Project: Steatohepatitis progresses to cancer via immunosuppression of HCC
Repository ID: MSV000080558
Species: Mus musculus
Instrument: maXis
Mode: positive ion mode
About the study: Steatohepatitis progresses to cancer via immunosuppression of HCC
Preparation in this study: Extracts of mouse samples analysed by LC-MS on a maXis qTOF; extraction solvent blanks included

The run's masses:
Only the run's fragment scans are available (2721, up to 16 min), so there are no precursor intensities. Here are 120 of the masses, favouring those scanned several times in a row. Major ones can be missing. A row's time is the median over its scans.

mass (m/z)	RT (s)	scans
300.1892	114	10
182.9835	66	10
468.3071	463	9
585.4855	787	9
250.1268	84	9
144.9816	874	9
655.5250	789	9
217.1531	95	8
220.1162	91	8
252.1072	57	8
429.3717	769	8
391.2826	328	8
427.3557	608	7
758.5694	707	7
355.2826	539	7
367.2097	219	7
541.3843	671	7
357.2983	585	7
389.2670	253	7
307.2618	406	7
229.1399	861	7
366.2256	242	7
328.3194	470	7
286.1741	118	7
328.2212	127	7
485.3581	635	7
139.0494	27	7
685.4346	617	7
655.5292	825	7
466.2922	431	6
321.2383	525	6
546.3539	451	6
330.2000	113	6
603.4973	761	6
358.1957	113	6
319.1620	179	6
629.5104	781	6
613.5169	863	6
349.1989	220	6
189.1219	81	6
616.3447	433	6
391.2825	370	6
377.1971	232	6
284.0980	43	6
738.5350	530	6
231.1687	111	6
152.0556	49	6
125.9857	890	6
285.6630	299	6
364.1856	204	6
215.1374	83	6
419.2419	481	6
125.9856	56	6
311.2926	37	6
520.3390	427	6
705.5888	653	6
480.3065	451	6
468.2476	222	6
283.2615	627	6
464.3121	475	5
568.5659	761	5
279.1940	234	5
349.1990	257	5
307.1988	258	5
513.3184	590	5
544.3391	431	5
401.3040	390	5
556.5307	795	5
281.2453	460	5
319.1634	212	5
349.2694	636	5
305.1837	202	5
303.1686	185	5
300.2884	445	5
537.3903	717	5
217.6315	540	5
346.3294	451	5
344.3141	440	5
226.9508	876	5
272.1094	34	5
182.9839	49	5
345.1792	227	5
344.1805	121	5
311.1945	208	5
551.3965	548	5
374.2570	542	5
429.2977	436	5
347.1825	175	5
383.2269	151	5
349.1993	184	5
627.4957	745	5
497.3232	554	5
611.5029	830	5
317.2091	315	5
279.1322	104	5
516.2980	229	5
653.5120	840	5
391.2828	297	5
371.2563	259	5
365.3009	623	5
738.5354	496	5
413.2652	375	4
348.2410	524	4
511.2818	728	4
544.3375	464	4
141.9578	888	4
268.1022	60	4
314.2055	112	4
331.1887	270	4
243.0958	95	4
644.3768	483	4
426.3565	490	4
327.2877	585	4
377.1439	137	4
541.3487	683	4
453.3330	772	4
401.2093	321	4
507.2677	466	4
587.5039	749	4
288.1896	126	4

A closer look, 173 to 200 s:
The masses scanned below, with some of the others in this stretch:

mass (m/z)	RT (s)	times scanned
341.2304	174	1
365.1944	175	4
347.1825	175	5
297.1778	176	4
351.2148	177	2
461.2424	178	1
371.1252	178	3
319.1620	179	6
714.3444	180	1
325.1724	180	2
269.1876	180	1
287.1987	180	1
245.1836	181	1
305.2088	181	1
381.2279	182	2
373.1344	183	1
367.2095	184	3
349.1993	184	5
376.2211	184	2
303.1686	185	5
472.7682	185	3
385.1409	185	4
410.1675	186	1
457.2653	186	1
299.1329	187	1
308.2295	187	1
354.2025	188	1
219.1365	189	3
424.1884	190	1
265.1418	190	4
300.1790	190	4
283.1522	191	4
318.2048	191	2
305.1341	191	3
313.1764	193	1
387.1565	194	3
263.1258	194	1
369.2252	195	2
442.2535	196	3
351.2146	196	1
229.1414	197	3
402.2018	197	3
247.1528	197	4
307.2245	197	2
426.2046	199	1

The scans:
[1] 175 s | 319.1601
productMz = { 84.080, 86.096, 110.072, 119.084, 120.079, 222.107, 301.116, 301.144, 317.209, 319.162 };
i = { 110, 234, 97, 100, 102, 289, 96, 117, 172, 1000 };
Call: By mass alone: 86.096 C5H12N+, 84.080 C5H10N+. Often a marker: 86.096 (leucine or isoleucine immonium), 84.080 (lysine or pipecolate immonium); isomers are possible. No confident formula. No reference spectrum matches.

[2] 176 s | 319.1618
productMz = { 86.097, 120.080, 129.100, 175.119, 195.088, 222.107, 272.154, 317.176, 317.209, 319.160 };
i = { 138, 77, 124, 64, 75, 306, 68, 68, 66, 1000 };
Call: Tentative composition C17H23N2O4+. This scan alone may not settle the call.

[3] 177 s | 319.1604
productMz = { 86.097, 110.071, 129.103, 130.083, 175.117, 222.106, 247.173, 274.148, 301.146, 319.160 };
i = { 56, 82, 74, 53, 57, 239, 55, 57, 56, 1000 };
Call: By mass alone: 86.097 C5H12N+. Often a marker: 86.097 (leucine or isoleucine immonium); isomers are possible. Tentative formulas, best first: C12H23N4O6+, score 0.11. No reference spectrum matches.

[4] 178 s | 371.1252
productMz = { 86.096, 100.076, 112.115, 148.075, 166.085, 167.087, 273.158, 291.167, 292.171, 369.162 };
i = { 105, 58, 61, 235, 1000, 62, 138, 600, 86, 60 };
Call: Losses from the precursor: SO3 to 291.167. By mass alone: 86.096 C5H12N+. Tentative formulas, best first: C16H23N2O6S+, score 0.09. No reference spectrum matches.

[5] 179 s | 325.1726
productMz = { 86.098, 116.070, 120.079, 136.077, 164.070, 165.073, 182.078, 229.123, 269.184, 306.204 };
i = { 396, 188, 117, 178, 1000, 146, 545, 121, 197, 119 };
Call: Tentative composition C16H25N2O5+. This ion alone may not settle the call.
Peak formulas, by exact mass: 269.184 C14H25N2O3+; 229.123 C15H17O2+; 182.078 C9H12NO3+; 164.070 C9H10NO2+; 136.077 C8H10NO+; 120.079 C8H10N+; 116.070 C5H10NO2+

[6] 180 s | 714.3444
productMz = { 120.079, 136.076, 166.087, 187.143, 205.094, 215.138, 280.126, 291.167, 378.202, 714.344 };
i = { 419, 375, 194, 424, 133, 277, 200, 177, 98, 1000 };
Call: Tentative composition C34H48N7O10+. This scan alone may not settle the call.
Peak formulas, by exact mass: 714.344 C34H48N7O10+ (precursor); 215.138 C10H19N2O3+; 187.143 C9H19N2O2+; 166.087 C9H12NO2+; 136.076 C8H10NO+; 120.079 C8H10N+

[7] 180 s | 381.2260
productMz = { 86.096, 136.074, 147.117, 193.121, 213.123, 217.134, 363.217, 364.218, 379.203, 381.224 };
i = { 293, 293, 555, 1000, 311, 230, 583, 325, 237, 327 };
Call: Losses from the precursor: H2O to 363.217. By mass alone: 86.096 C5H12N+. Often a marker: 86.096 (leucine or isoleucine immonium); isomers are possible. Tentative formulas, best first: C22H29N4O2+, score 0.31. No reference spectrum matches.

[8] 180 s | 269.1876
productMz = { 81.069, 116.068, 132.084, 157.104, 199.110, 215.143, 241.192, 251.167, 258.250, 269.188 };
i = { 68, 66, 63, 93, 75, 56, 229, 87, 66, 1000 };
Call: Losses from the precursor: CO to 241.192. No confident formula. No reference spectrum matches.

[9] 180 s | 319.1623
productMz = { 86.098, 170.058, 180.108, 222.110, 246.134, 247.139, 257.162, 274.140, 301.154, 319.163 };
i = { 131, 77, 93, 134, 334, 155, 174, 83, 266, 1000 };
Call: Tentative composition C17H23N2O4+. This scan alone may not settle the call.
Peak formulas, by exact mass: 319.163 C17H23N2O4+ (precursor); 301.154 C17H21N2O3+; 274.140 C16H20NO3+; 257.162 C16H21N2O+; 222.110 C12H16NO3+; 170.058 C11H8NO+

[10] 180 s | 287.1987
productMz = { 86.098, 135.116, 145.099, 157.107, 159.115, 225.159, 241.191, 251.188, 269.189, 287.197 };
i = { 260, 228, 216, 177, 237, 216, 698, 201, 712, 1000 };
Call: Losses from the precursor: H2O to 269.189. By mass alone: 86.098 C5H12N+. Often a marker: 86.098 (leucine or isoleucine immonium); isomers are possible. No confident formula. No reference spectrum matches.

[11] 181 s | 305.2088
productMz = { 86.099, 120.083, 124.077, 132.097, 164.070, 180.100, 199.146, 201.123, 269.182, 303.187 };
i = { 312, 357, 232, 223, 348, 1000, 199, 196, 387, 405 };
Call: No confident formula. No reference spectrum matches.

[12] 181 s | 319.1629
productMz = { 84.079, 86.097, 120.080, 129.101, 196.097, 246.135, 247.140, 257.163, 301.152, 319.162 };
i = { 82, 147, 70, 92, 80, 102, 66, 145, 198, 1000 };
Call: Tentative composition C17H23N2O4+. This scan alone may not settle the call.
Peak formulas, by exact mass: 319.162 C17H23N2O4+ (precursor); 301.152 C17H21N2O3+; 257.163 C16H21N2O+; 196.097 C10H14NO3+; 129.101 C6H13N2O+; 120.080 C8H10N+; 86.097 C5H12N+; 84.079 C5H10N+

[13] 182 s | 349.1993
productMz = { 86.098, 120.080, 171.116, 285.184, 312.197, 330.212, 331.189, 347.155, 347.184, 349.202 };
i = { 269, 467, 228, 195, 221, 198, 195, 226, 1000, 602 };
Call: Losses from the precursor: H2O to 331.189, CH2O2 + H2O to 285.184. No confident formula. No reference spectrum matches.

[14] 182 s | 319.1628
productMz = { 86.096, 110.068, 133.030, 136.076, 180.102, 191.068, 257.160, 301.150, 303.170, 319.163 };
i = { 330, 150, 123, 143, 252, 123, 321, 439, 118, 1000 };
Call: Tentative composition C17H23N2O4+. This scan alone may not settle the call.
Candidates for C17H22N2O4 [M+H]+, with the chance of each: CCc1c(Cc2[nH]c(C(=O)O)c(C)c2CC)[nH]c(C(=O)O)c1C (16%); not listed (84%)
Peak formulas, by exact mass: 319.163 C17H23N2O4+ (precursor); 301.150 C17H21N2O3+; 191.068 C11H11O3+; 180.102 C10H14NO2+; 136.076 C8H10NO+; 86.096 C5H12N+

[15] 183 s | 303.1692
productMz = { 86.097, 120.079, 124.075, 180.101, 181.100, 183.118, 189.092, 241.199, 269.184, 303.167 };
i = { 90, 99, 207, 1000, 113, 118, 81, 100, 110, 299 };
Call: Likely formula C17H22N2O3 ([M+H]+, ion C17H23N2O3+). This scan alone may not settle the call.
Peak formulas, by exact mass: 303.167 C17H23N2O3+ (precursor); 189.092 C12H13O2+; 181.100 C14H13+; 180.101 C10H14NO2+; 124.075 C7H10NO+; 120.079 C8H10N+; 86.097 C5H12N+

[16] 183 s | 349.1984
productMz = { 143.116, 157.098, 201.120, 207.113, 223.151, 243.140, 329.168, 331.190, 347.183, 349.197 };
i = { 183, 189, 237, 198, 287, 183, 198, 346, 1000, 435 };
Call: Losses from the precursor: H2O to 331.190. No confident formula. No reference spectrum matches.

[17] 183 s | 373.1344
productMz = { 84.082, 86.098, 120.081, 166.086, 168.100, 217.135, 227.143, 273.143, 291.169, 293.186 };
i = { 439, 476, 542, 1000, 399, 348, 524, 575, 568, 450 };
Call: By mass alone: 86.098 C5H12N+. Often a marker: 86.098 (leucine or isoleucine immonium); isomers are possible. No confident formula. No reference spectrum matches.

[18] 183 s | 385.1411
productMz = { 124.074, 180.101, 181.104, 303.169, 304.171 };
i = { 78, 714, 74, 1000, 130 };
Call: Tentative composition C20H26KO5+. This ion alone may not settle the call. Much of the strong signal is not assigned to this ion.

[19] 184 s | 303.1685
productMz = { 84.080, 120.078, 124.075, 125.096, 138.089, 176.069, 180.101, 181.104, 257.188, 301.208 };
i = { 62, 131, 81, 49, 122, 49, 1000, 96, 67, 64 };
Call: Tentative composition C17H23N2O3+.
Peak formulas, by exact mass: 180.101 C10H14NO2+; 176.069 C10H10NO2+; 125.096 C8H13O+; 124.075 C7H10NO+; 84.080 C5H10N+

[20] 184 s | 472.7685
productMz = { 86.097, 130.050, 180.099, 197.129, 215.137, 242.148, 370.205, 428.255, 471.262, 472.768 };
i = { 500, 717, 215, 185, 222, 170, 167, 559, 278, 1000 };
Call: By mass alone: 86.097 C5H12N+. Often a marker: 86.097 (leucine or isoleucine immonium); isomers are possible. No confident formula. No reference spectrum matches.

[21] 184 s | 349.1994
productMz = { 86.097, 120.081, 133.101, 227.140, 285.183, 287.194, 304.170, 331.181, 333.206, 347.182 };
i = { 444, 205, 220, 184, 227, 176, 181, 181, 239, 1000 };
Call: Losses from the precursor: CH2O2 + H2O to 285.183. By mass alone: 133.101 C10H13+, 86.097 C5H12N+. Often a marker: 86.097 (leucine or isoleucine immonium); isomers are possible. No confident formula. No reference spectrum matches.

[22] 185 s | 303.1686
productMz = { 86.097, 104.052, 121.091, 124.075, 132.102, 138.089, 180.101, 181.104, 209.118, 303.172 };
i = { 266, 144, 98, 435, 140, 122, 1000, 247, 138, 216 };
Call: Likely formula C17H22N2O3 ([M+H]+, ion C17H23N2O3+). This scan alone may not settle the call.
Peak formulas, by exact mass: 303.172 C17H23N2O3+ (precursor); 209.118 C12H17O3+; 180.101 C10H14NO2+; 138.089 C8H12NO+; 132.102 C6H14NO2+; 124.075 C7H10NO+; 86.097 C5H12N+

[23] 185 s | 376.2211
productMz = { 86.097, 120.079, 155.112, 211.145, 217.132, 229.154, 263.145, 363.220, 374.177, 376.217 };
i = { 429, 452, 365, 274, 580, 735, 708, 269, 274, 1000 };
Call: Likely formula C20H29N3O4 ([M+H]+, ion C20H30N3O4+). This scan alone may not settle the call.
Candidates for C20H29N3O4 [M+H]+, with the chance of each: Phe-Pro-Ile, CCC(C)C(NC(=O)C1CCCN1C(=O)C(N)Cc1ccccc1)C(=O)O (15%); CC(C)C(NC(=O)C1CCN(C(=O)C(N)Cc2ccccc2)CC1)C(=O)O (12%); not listed (73%)
Peak formulas, by exact mass: 376.217 C20H30N3O4+ (precursor); 229.154 C11H21N2O3+; 217.132 C13H17N2O+; 120.079 C8H10N+; 86.097 C5H12N+

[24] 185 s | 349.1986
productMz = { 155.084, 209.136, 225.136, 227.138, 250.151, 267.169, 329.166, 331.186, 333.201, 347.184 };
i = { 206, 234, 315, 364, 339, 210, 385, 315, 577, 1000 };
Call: Losses from the precursor: H2O to 331.186. No confident formula. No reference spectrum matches.

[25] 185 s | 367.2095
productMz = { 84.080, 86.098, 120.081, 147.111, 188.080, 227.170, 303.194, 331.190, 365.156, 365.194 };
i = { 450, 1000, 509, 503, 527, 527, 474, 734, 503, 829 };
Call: Losses from the precursor: 2 H2O to 331.190, CH2O2 + H2O to 303.194. By mass alone: 147.111 C6H15N2O2+, 86.098 C5H12N+, 84.080 C5H10N+. Often a marker: 86.098 (leucine or isoleucine immonium), 84.080 (lysine or pipecolate immonium); isomers are possible. No confident formula. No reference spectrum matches.

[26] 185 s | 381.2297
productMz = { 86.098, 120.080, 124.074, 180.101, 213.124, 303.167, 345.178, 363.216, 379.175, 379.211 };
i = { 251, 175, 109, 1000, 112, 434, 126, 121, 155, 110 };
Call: Losses from the precursor: H2O to 363.216. No confident formula. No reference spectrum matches.

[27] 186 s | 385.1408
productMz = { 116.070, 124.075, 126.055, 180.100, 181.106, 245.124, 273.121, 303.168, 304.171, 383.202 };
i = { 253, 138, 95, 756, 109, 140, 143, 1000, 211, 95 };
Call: By mass alone: 116.070 C5H10NO2+. Tentative formulas, best first: C17H25N2O6S+, score 0.09. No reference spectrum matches.

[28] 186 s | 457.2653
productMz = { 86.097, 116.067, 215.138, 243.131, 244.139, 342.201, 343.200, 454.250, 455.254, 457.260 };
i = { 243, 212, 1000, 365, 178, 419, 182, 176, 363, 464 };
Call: Tentative composition C21H37N4O7+. This scan alone may not settle the call.
Peak formulas, by exact mass: 343.200 C20H27N2O3+; 342.201 C16H28N3O5+; 215.138 C10H19N2O3+; 86.097 C5H12N+

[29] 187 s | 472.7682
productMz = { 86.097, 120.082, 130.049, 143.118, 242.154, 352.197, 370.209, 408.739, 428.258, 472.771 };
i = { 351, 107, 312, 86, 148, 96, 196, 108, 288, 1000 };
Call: By mass alone: 86.097 C5H12N+. Often a marker: 86.097 (leucine or isoleucine immonium); isomers are possible. No confident formula. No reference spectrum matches.

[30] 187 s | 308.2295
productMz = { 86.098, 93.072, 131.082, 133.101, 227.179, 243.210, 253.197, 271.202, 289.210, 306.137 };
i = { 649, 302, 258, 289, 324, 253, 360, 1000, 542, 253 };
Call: No confident formula. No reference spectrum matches.

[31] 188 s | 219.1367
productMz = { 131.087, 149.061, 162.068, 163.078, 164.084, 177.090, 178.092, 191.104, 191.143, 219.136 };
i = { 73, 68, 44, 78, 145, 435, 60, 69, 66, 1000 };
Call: Likely formula C14H18O2 ([M+H]+, ion C14H19O2+).
Peak formulas, by exact mass: 219.136 C14H19O2+ (precursor); 191.143 C13H19O+; 191.104 C12H15O2+; 177.090 C11H13O2+; 149.061 C9H9O2+

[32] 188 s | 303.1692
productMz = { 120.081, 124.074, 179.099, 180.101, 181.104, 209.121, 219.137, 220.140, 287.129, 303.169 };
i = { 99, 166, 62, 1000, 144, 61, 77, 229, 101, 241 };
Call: Tentative composition C17H23N2O3+.
Peak formulas, by exact mass: 303.169 C17H23N2O3+ (precursor); 219.137 C14H19O2+; 180.101 C10H14NO2+; 124.074 C7H10NO+; 120.081 C8H10N+

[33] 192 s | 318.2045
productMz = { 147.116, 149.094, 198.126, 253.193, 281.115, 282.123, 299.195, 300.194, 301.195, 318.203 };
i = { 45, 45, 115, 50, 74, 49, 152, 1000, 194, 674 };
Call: Tentative composition C19H28NO3+.
Peak formulas, by exact mass: 318.203 C19H28NO3+ (precursor); 300.194 C19H26NO2+; 198.126 C14H16N+; 149.094 C10H13O+; 147.116 C11H15+

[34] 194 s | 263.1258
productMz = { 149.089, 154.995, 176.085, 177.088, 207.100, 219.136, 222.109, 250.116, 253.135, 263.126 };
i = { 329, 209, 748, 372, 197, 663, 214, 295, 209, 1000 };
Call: Tentative composition C15H19O4+. This scan alone may not settle the call.

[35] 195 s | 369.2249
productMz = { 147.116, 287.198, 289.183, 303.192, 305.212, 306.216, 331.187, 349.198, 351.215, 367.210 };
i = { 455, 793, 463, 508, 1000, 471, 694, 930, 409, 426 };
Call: Losses from the precursor: H2O to 351.215, CH2O2 + H2O to 305.212. No confident formula. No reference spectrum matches.

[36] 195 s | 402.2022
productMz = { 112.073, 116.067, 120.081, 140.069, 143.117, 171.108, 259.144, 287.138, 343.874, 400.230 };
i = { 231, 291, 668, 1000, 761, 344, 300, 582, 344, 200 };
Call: Likely formula C21H27N3O5 ([M+H]+, ion C21H28N3O5+). Class: Polypeptides.
Candidates for C21H27N3O5 [M+H]+, with the chance of each: CC(=O)N1CCCC1C(=O)NC(Cc1ccccc1)C(=O)N1CCCC1C(=O)O (in silico) (19%); not listed (81%)
Peak formulas, by exact mass: 287.138 C16H19N2O3+; 259.144 C15H19N2O2+; 143.117 C7H15N2O+; 140.069 C7H10NO2+; 120.081 C8H10N+

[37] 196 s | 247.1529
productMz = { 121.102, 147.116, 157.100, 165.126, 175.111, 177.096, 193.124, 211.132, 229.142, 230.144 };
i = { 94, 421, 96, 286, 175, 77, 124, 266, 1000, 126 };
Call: Likely formula C12H22O5 ([M+H]+, ion C12H23O5+).
Peak formulas, by exact mass: 229.142 C12H21O4+; 211.132 C12H19O3+; 175.111 C12H15O+; 165.126 C11H17O+; 157.100 C12H13+; 147.116 C11H15+; 121.102 C9H13+

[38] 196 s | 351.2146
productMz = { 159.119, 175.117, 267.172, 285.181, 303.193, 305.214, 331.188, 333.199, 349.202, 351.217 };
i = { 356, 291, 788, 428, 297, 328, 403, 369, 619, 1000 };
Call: No confident formula. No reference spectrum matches.

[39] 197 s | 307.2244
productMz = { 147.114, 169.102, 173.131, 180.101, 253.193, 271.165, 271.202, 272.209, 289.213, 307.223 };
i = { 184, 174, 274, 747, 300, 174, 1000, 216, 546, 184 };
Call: Tentative composition C19H31O3+.

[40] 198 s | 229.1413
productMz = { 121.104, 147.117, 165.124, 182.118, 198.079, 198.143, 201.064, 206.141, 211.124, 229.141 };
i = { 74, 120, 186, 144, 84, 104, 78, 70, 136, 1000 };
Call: Tentative composition C12H21O4+. This scan alone may not settle the call.

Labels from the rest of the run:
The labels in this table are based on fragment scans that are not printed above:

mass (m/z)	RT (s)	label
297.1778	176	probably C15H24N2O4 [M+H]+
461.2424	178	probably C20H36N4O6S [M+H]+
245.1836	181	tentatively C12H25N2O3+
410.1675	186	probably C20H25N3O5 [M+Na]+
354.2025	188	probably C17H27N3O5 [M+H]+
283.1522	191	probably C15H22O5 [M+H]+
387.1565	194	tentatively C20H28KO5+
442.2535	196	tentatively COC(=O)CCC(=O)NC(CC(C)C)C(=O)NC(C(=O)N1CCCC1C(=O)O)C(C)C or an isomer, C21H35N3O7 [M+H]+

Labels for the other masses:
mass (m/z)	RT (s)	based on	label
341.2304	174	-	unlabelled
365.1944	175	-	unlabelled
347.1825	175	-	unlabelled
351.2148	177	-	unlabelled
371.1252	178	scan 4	unlabelled
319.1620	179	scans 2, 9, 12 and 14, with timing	tentatively C17H23N2O4+, though it may just be [M+Na]+ of the molecule that gives 297.1778 (C15H24N2O4)
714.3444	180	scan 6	tentatively C34H48N7O10+
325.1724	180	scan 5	tentatively C16H25N2O5+
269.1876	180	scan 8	unlabelled
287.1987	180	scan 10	unlabelled
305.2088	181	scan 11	unlabelled
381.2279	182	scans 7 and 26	unlabelled
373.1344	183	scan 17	unlabelled
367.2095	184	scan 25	unlabelled
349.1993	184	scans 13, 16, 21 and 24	unlabelled
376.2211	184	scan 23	probably C20H29N3O4 [M+H]+
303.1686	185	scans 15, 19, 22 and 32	probably C17H22N2O3 [M+H]+
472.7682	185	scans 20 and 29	unlabelled
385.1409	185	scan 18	tentatively C20H26KO5+ (the spectrum may be mixed)
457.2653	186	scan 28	tentatively C21H37N4O7+
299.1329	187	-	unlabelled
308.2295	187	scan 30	unlabelled
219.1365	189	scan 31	probably C14H18O2 [M+H]+
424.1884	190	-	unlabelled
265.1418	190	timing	probably [M+H-H2O]+ of the molecule that gives 283.1522 (C15H22O5)
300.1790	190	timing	probably [M+NH4]+ of the molecule that gives 283.1522 (C15H22O5)
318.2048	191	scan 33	tentatively C19H28NO3+
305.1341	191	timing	probably [M+Na]+ of the molecule that gives 283.1522 (C15H22O5)
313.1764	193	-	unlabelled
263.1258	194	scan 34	tentatively C15H19O4+
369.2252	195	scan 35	unlabelled
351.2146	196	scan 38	unlabelled
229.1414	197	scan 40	tentatively C12H21O4+
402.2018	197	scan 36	probably C21H27N3O5 [M+H]+
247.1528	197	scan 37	probably C12H22O5 [M+H]+
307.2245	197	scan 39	tentatively C19H31O3+
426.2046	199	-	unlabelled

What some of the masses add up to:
- At 191 s, 4 masses probably come from one molecule, C15H22O5: 283.1522 [M+H]+, 305.1341 [M+Na]+, 300.1790 [M+NH4]+ and 265.1418 [M+H-H2O]+.